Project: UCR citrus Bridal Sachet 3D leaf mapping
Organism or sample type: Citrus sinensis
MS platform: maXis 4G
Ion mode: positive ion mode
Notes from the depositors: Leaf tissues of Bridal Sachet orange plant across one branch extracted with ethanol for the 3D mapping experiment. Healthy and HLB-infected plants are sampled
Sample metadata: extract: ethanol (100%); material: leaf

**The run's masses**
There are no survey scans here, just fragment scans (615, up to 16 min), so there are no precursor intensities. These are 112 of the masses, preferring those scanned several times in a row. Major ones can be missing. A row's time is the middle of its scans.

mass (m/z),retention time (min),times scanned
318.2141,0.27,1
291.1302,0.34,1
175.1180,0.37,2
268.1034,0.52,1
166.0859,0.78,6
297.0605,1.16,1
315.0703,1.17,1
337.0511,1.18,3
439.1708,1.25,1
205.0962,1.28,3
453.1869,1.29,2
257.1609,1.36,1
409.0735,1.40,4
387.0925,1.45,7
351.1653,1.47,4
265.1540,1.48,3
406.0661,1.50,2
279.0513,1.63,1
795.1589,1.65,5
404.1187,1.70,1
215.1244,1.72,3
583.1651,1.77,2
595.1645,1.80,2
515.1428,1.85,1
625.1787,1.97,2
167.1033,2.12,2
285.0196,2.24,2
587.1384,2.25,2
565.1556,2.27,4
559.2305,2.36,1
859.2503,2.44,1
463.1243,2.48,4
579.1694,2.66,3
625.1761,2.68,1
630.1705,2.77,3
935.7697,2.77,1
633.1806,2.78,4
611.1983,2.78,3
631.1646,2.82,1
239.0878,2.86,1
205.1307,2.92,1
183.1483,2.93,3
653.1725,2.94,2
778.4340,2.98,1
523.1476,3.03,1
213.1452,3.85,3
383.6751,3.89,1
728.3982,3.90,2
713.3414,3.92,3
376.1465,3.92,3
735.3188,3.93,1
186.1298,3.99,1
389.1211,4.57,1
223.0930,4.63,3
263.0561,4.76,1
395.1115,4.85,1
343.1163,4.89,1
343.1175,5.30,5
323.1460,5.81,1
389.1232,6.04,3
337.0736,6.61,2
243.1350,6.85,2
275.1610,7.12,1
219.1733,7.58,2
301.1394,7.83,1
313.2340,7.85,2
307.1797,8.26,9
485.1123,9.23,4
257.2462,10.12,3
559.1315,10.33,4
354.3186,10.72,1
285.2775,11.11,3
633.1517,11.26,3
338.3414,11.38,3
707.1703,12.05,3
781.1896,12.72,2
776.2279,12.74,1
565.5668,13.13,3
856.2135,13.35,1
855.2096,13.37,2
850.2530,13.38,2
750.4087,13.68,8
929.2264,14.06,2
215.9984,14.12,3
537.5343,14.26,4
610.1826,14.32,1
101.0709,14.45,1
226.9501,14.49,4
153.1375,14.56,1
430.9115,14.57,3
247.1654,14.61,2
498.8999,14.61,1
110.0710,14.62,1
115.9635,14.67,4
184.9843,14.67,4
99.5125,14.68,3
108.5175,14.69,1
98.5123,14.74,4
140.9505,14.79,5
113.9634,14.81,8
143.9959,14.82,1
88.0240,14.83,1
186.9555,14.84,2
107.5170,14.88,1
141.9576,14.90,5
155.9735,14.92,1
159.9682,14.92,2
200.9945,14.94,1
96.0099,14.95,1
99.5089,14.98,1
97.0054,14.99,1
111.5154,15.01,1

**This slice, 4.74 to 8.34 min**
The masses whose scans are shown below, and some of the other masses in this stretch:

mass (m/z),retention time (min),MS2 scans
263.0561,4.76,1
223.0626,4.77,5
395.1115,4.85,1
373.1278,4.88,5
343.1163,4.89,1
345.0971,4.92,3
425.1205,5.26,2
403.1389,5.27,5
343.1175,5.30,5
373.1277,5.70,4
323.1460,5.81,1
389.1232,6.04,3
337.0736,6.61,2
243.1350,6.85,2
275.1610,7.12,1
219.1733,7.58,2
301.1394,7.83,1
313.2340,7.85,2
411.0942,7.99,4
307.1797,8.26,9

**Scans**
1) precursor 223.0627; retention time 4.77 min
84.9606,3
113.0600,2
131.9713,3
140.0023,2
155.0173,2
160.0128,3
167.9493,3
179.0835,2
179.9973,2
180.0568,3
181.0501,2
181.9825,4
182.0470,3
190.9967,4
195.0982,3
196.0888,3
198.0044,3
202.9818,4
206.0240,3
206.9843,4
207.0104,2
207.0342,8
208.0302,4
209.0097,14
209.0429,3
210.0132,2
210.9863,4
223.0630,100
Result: Likely siloxane background ion. A better scan would help confirm this.

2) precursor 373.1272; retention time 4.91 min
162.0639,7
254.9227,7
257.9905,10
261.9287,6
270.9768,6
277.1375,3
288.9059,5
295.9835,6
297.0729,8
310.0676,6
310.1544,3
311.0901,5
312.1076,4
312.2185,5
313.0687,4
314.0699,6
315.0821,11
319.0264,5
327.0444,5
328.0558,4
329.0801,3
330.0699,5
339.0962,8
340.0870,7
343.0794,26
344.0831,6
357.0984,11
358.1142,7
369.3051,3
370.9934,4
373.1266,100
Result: Ion formula probably C20H21O7+.

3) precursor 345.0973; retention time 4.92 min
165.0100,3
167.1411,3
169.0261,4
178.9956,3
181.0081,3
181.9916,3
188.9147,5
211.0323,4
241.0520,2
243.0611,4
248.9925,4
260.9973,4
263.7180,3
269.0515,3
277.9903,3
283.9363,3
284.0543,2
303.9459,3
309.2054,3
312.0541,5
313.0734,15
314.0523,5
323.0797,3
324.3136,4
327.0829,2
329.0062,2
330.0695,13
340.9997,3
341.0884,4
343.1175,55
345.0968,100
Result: Composition C18H17O7+; not identified further. A better scan would help confirm this.

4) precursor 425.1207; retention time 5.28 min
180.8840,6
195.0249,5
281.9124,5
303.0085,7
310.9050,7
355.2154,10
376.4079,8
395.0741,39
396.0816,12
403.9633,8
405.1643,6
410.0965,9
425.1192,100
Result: Ion C21H22NaO8+, likely [M+Na]+ of C21H22O8; structure open. Class: Flavonoids.
Annotated peaks: 425.1192 = C21H22NaO8+ precursor; 395.0741 = C19H16NaO8+ (loss of C2H6); 303.0085 = C12H8NaO8+; 195.0249 = C7H8NaO5+

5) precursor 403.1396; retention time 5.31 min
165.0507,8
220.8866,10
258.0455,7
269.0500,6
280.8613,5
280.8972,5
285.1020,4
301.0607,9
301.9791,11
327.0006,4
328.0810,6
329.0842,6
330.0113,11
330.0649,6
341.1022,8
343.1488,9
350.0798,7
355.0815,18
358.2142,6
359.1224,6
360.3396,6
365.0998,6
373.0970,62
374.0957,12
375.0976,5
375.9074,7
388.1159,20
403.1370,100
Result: Comes out with scan 4, and together they fit one molecule, C21H22O8, as [M+Na]+ there and [M+H]+ here. So this ion is probably C21H23O8+.

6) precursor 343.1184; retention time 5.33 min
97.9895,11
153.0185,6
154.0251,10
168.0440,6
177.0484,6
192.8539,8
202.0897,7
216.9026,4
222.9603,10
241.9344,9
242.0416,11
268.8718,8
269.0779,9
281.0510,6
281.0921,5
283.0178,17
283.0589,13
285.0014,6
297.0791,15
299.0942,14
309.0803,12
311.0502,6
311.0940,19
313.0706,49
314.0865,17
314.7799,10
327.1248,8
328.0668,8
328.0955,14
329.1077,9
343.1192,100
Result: Composition C19H19O6+; not identified further. A better scan would help confirm this.

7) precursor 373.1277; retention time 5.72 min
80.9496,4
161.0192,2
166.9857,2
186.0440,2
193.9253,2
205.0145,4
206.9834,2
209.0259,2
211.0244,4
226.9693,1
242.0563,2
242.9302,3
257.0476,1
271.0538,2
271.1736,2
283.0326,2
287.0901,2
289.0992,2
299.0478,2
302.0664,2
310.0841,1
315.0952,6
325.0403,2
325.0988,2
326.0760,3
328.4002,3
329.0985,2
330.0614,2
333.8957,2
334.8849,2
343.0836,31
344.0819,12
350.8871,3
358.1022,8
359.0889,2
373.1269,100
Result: Ion C20H21O7+, likely [M+H]+ of C20H20O7; structure open.

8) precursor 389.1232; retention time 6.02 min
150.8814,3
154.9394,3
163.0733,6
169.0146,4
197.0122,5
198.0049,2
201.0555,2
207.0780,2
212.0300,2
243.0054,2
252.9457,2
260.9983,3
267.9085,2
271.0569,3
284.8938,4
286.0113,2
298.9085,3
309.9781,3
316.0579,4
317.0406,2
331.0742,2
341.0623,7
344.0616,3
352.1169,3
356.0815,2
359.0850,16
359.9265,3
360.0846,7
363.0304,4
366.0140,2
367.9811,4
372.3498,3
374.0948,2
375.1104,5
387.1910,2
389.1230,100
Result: Composition C20H21O8+; not identified further. A better scan would help confirm this.

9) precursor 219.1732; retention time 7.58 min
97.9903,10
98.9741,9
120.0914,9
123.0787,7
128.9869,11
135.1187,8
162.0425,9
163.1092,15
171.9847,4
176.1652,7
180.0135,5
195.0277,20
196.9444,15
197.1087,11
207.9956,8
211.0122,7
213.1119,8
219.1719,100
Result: Ion formula probably C15H23O+. A better scan would help confirm this.

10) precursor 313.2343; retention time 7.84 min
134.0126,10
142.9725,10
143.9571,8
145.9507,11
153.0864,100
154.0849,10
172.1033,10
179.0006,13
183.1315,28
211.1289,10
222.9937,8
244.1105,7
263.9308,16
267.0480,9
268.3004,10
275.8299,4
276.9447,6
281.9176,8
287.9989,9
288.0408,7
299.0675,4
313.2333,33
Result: Composition C16H34NaO4+; not identified further. Another ion of the same compound would help confirm this. Some main peaks are unassigned, so the spectrum may be mixed.

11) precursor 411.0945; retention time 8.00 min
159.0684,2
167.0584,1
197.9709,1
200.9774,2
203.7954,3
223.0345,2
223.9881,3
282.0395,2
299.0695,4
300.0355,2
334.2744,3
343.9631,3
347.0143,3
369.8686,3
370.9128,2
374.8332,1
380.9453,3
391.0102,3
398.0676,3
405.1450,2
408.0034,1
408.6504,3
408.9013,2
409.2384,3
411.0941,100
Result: Ion formula probably C20H15F3N2NaO3+. Another ion of the same compound would help confirm this.

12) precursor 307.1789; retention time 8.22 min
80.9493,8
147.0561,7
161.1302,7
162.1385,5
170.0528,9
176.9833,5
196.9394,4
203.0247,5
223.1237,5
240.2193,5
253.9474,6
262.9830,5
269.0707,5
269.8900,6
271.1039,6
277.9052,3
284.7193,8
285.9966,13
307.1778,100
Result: Ion formula probably C20H23N2O+.

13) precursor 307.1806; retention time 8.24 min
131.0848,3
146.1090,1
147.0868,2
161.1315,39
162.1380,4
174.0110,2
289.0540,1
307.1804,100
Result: Composition C20H23N2O+; not identified further. A better scan would help confirm this.
Annotated peaks: 307.1804 = C20H23N2O+ precursor; 161.1315 = C12H17+; 131.0848 = C10H11+

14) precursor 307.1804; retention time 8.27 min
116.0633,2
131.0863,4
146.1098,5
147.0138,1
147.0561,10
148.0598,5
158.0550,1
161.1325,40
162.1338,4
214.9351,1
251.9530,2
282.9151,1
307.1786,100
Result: Composition C20H23N2O+; not identified further. A better scan would help confirm this.
Annotated peaks: 307.1786 = C20H23N2O+ precursor; 161.1325 = C12H17+; 147.0561 = C8H7N2O+; 131.0863 = C10H11+

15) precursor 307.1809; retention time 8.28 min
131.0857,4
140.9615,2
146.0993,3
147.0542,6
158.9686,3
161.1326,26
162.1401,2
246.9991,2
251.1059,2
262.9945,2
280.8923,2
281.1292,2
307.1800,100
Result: Composition C20H23N2O+; not identified further. Class: Diazanaphthalenes. A better scan would help confirm this.
Annotated peaks: 307.1800 = C20H23N2O+ precursor; 161.1326 = C12H17+; 147.0542 = C8H7N2O+; 131.0857 = C10H11+

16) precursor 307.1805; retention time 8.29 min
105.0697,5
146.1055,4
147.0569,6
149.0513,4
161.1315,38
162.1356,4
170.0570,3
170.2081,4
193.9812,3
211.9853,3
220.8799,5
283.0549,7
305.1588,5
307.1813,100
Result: Composition C20H23N2O+; not identified further. Class: Diazanaphthalenes. A better scan would help confirm this.
Annotated peaks: 307.1813 = C20H23N2O+ precursor; 161.1315 = C12H17+; 105.0697 = C8H9+

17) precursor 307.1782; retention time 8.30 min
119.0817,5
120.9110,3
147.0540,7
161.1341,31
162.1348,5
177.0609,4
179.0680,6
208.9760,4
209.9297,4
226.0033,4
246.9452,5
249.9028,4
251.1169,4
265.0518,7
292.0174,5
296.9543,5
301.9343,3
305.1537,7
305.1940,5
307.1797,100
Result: Ion formula probably C20H23N2O+.

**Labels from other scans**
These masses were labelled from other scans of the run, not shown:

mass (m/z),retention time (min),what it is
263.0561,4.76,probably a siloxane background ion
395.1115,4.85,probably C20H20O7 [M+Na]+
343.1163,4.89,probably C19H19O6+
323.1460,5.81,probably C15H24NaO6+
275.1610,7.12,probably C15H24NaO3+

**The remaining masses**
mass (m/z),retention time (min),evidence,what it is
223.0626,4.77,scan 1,probably a siloxane background ion
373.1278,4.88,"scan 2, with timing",probably [M+H]+ of the molecule that gives 395.1115 (C20H20O7)
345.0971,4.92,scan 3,probably C18H17O7+
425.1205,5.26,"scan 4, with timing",probably [M+Na]+ of the molecule that gives 403.1389 (C21H22O8)
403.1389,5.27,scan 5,probably C21H22O8 [M+H]+
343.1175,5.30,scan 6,probably C19H19O6+
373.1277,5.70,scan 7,probably C20H20O7 [M+H]+
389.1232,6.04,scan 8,probably C20H21O8+
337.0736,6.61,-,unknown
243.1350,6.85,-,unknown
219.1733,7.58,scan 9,tentatively C15H23O+
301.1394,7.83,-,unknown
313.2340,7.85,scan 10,probably C16H34NaO4+ (the spectrum may be mixed)
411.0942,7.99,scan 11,tentatively C20H15F3N2NaO3+
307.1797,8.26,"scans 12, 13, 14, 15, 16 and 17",tentatively C20H23N2O+

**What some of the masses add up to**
- At 4.85 min, 2 masses probably come from one molecule, C20H20O7: 395.1115 [M+Na]+ and 373.1278 [M+H]+.
- At 5.27 min, 2 masses probably come from one molecule, C21H22O8: 403.1389 [M+H]+ and 425.1205 [M+Na]+.